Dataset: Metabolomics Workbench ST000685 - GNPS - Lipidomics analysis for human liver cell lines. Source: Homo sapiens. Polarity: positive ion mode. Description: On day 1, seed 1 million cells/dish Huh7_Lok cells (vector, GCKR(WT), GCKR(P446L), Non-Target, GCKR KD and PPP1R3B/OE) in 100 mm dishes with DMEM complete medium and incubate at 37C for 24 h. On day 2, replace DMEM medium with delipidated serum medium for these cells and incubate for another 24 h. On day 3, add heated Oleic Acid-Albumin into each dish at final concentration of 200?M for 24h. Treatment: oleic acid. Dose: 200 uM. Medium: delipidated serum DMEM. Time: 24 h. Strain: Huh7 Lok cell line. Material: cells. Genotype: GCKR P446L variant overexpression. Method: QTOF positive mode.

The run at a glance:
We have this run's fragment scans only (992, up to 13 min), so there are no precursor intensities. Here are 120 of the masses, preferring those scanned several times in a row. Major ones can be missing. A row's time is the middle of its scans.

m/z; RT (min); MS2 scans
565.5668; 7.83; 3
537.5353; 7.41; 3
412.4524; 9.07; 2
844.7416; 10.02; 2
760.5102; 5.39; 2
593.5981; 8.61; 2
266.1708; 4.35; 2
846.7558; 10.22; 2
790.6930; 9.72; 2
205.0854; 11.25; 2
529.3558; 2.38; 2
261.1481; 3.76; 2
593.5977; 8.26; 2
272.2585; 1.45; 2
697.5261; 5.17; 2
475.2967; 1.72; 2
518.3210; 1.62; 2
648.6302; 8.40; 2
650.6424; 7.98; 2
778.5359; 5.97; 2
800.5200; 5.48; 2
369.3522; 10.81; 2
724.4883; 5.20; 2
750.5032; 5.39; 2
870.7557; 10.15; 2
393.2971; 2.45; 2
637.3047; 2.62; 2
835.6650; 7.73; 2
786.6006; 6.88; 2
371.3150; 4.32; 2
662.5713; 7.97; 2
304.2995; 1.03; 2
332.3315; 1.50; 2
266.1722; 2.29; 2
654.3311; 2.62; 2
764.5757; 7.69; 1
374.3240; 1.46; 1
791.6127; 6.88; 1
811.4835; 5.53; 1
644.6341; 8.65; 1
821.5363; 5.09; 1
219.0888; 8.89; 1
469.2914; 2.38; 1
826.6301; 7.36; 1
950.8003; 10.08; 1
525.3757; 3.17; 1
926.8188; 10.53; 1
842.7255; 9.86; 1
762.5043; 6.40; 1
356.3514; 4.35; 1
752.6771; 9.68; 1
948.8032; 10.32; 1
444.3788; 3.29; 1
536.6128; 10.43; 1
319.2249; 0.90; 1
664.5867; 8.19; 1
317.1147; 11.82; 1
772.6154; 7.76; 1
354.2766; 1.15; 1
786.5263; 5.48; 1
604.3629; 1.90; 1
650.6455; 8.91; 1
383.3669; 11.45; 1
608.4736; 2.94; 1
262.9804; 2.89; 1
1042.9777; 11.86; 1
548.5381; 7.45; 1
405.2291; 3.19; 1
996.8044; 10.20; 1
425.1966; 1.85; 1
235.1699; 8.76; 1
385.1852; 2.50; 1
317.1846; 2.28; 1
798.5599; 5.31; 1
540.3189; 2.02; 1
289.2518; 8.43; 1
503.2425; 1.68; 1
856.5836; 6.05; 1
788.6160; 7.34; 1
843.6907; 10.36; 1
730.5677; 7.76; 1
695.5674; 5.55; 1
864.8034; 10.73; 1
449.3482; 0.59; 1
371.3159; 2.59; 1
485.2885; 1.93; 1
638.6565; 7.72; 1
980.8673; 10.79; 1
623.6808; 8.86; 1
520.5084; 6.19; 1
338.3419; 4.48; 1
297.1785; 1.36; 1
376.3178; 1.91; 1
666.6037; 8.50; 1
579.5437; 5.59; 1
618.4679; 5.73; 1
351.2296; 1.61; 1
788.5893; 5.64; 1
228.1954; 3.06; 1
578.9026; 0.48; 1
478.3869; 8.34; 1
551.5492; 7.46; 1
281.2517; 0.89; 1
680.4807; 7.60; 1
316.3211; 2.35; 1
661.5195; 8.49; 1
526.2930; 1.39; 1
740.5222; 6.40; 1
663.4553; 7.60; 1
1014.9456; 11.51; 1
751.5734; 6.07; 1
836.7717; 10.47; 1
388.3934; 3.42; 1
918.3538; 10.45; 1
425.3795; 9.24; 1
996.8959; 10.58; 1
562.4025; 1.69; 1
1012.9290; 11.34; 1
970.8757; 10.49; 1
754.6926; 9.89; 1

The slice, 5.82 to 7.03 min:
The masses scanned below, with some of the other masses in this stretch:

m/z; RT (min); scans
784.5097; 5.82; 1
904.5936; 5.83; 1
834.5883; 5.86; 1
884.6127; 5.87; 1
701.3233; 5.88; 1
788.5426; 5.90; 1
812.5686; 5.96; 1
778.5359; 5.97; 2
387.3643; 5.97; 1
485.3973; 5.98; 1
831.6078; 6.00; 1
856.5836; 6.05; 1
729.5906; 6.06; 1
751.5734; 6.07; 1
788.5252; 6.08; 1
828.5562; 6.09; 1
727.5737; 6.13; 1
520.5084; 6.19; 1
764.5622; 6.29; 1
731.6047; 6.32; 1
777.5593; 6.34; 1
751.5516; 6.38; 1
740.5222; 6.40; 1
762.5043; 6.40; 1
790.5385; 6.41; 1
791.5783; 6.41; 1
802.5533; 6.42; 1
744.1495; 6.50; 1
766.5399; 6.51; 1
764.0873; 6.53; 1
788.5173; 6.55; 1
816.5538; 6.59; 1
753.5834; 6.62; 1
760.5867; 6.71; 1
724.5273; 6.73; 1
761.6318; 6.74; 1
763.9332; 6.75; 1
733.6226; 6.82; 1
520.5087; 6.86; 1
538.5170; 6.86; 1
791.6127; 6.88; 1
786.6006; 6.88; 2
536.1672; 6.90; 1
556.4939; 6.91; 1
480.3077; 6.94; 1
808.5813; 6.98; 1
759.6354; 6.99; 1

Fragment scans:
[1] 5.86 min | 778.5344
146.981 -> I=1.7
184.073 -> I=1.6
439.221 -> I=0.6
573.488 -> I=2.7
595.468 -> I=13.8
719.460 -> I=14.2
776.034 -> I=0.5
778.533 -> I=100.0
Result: Neutral losses: C3H9N to 719.460. Peaks explained: 719.460 C39H69NaO8P+, 146.981 C2H5NaO4P+. Tentative composition C42H78NNaO8P+. Class: Glycerophospholipids.

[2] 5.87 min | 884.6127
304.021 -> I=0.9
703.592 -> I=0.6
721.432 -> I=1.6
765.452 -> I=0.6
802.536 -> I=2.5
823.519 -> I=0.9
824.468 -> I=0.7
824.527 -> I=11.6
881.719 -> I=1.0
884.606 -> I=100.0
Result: Tentatively the lipid Hex2Cer 34:1;O2 (C46H87NO13, [M+Na]+). This ion alone may not settle the call.

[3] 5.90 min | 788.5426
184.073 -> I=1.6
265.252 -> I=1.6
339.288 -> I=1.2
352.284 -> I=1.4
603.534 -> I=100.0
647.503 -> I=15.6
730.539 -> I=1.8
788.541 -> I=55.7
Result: Level 3: PS 36:2 | C42H78NO10P | [M+H]+.

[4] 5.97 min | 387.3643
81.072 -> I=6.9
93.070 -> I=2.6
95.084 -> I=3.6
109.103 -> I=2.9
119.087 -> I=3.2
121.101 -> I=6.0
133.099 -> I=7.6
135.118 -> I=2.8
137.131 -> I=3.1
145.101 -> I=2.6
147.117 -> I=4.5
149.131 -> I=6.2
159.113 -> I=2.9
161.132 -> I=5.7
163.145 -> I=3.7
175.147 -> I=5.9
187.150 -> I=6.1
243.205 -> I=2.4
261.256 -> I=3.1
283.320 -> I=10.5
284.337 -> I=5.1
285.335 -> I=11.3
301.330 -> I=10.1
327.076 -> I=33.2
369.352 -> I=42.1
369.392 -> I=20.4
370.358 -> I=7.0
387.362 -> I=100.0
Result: Neutral losses: H2O to 369.352. By mass alone: 161.132 C12H17+, 147.117 C11H15+, 145.101 C11H13+, 121.101 C9H13+, 93.070 C7H9+.

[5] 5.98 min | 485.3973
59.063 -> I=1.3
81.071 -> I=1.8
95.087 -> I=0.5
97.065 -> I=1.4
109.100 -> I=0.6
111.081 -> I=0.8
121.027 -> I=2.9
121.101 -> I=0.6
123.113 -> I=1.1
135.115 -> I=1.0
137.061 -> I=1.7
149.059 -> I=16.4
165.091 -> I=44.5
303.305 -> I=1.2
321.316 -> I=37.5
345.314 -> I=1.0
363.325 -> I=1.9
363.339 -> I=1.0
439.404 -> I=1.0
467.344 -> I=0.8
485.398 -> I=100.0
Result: Peaks explained: 363.325 C24H43O2+, 321.316 C22H41O+, 165.091 C10H13O2+, 149.059 C9H9O2+, 121.027 C7H5O2+. Tentative composition C32H53O3+.

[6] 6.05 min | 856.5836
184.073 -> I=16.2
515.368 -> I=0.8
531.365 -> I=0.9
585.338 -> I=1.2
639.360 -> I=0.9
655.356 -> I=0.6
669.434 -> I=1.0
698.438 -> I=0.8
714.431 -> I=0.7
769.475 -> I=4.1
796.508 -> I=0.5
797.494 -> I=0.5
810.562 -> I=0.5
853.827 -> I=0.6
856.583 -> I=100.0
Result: [M+H]+ of PC 42:9, C50H82NO8P (rule-based lipid annotation).

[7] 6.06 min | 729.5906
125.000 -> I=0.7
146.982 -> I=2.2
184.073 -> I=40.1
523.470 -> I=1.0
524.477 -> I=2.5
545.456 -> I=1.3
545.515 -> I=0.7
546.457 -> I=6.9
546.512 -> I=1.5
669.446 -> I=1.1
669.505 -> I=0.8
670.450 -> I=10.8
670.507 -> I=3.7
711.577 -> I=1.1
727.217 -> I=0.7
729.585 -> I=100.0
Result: [M+H]+ of SM 36:2;O2, C41H81N2O6P.

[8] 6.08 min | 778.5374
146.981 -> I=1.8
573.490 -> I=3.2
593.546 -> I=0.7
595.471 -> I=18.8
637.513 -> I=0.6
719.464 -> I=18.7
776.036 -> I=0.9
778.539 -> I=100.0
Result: Neutral losses: C3H9N to 719.464. Tentative composition C42H78NNaO8P+.

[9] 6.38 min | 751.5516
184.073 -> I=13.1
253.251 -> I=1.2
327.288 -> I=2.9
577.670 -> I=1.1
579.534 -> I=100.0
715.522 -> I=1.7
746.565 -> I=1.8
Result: Tentative composition C40H80O10P+.

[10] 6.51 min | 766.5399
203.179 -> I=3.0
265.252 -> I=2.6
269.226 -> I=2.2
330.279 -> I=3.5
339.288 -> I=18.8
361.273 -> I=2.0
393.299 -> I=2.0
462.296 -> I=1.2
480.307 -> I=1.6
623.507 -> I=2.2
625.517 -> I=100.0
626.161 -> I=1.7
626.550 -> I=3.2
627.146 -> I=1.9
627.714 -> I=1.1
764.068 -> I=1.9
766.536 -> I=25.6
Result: Lipid: PE 38:5 (C43H76NO8P, [M+H]+).

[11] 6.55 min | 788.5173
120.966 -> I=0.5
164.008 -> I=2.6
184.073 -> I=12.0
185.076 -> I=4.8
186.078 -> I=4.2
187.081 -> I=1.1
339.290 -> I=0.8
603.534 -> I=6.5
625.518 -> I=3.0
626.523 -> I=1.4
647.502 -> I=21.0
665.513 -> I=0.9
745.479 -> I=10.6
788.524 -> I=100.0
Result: Elutes with scan 10, and together they fit one molecule, C43H76NO8P, as [M+H]+ there and [M+Na]+ here. The ion is then C43H76NNaO8P+.

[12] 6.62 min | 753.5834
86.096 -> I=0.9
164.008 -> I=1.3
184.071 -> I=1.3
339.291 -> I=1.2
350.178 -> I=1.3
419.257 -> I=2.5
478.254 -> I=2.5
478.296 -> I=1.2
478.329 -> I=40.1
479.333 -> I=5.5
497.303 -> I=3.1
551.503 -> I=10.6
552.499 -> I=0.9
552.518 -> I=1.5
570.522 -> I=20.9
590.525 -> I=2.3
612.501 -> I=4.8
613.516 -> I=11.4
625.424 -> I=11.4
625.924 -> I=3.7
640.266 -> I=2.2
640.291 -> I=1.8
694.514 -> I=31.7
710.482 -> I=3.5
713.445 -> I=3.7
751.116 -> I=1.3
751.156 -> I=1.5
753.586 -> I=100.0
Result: Likely the lipid SM 36:1;O2 (C41H83N2O6P, [M+Na]+). This scan alone may not settle the call.

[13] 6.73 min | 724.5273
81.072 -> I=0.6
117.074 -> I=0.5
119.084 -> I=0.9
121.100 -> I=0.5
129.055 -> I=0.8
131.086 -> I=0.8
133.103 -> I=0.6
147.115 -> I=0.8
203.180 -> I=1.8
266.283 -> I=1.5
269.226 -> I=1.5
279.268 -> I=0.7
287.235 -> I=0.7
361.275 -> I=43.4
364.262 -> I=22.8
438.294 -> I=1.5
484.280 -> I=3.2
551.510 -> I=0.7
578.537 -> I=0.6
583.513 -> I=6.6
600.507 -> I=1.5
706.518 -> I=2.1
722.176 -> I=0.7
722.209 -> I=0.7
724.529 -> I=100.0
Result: Assigned product ions: 706.518 C41H73NO6P+, 484.280 C25H43NO6P+, 361.275 C23H37O3+. Tentatively the lipid PE O-36:5 (C41H74NO7P, [M+H]+).

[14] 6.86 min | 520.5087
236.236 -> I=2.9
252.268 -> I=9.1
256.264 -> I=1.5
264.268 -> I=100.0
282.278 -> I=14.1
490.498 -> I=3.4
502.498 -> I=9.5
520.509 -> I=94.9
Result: Ion formula C34H66NO2+; adduct and structure open.

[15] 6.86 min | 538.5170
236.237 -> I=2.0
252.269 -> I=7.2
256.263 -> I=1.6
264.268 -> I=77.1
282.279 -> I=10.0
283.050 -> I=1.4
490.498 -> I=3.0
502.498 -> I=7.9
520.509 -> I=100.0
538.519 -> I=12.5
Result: Peaks explained: 520.509 C34H66NO2+, 502.498 C34H64NO+, 282.279 C18H36NO+, 264.268 C18H34N+, 252.269 C17H34N+. Fragments are those of a ceramide. Mass fits Cer 18:1;O2/16:0, C34H67NO3, as [M+H]+.

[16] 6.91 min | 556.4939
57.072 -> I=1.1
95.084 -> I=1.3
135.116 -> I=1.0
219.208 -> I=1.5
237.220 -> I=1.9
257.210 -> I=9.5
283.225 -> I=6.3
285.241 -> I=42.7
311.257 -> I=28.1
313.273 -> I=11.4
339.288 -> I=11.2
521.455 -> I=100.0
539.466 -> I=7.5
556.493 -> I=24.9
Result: Level 3: DG 30:1 | C33H62O5 | [M+NH4]+.

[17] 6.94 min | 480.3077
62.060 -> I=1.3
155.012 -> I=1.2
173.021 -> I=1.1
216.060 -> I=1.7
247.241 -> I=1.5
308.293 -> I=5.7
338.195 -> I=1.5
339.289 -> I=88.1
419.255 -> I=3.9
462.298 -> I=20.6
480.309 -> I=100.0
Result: Assigned product ions: 462.298 C23H45NO6P+, 339.289 C21H39O3+. Fragments are those of a lysophosphatidylethanolamine. Mass fits LPE 18:1, C23H46NO7P, as [M+H]+.

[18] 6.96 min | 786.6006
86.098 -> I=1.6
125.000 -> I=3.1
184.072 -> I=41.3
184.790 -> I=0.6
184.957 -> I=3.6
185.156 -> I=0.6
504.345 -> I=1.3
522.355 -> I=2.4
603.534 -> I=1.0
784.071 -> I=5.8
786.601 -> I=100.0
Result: Assigned ions: 184.072 C5H15NO4P+, 125.000 C2H6O4P+. Level 3: PC 36:2 | C44H84NO8P | [M+H]+.

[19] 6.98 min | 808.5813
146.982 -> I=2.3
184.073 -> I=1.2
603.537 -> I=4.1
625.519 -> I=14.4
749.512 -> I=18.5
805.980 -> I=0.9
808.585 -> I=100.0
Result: Tentative composition C44H84NNaO8P+. Class: Glycerophospholipids.

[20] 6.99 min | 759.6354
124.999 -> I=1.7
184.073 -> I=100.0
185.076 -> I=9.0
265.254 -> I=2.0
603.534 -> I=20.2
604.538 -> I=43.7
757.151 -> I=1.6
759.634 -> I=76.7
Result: SM 38:1;O2, C43H87N2O6P, [M+H]+; sphingomyelin by its class-specific fragments. Sum composition; the individual chains are not resolved.

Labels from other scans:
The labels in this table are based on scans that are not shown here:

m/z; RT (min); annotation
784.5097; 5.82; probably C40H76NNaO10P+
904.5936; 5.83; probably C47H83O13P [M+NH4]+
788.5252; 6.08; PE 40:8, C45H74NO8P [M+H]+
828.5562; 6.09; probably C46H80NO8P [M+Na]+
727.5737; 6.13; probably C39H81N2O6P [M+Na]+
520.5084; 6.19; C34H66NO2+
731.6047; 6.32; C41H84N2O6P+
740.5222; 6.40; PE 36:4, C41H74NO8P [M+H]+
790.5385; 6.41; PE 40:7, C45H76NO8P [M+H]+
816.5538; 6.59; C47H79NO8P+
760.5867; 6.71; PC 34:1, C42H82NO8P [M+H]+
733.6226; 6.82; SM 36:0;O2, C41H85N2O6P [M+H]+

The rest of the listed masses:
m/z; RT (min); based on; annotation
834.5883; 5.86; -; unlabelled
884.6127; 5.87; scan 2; tentatively Hex2Cer 34:1;O2, C46H87NO13 [M+Na]+
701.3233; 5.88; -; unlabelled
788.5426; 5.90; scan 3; PS 36:2, C42H78NO10P [M+H]+
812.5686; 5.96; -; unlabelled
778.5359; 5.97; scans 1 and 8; tentatively C42H78NNaO8P+
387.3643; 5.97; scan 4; unlabelled
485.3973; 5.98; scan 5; tentatively C32H53O3+
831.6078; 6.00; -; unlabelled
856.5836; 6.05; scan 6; PC 42:9, C50H82NO8P [M+H]+
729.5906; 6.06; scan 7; SM 36:2;O2, C41H81N2O6P [M+H]+
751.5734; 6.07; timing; probably [M+Na]+ of the molecule that gives 729.5906 (SM 36:2;O2)
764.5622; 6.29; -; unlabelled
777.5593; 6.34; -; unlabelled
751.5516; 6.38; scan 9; tentatively C40H80O10P+
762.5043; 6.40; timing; probably [M+Na]+ of the molecule that gives 740.5222 (PE 36:4)
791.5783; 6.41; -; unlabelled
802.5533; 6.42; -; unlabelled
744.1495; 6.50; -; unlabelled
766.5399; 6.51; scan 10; PE 38:5, C43H76NO8P [M+H]+
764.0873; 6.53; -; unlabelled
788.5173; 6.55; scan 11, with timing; probably [M+Na]+ of the molecule that gives 766.5399 (PE 38:5)
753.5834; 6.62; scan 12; likely SM 36:1;O2, C41H83N2O6P [M+Na]+
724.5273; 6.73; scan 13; tentatively PE O-36:5, C41H74NO7P [M+H]+
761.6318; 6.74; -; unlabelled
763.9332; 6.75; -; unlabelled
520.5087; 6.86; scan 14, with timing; probably [M+H-H2O]+ of the molecule that gives 538.5170 (Cer 18:1;O2/16:0)
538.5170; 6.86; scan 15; Cer 18:1;O2/16:0, C34H67NO3 [M+H]+
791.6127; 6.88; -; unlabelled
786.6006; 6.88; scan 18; PC 36:2, C44H84NO8P [M+H]+
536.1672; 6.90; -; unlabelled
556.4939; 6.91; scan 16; DG 30:1, C33H62O5 [M+NH4]+
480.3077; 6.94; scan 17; LPE 18:1, C23H46NO7P [M+H]+
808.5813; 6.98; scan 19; tentatively C44H84NNaO8P+
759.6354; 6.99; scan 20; SM 38:1;O2, C43H87N2O6P [M+H]+

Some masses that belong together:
- At 6.06 min, 2 masses probably come from one molecule, SM 36:2;O2 (C41H81N2O6P): 729.5906 [M+H]+ and 751.5734 [M+Na]+.
- At 6.40 min, 2 masses probably come from one molecule, PE 36:4 (C41H74NO8P): 740.5222 [M+H]+ and 762.5043 [M+Na]+.
- At 6.51 min, 2 masses probably come from one molecule, PE 38:5 (C43H76NO8P): 766.5399 [M+H]+ and 788.5173 [M+Na]+.
- At 6.86 min, 2 masses probably come from one molecule, Cer 18:1;O2/16:0 (C34H67NO3): 538.5170 [M+H]+ and 520.5087 [M+H-H2O]+.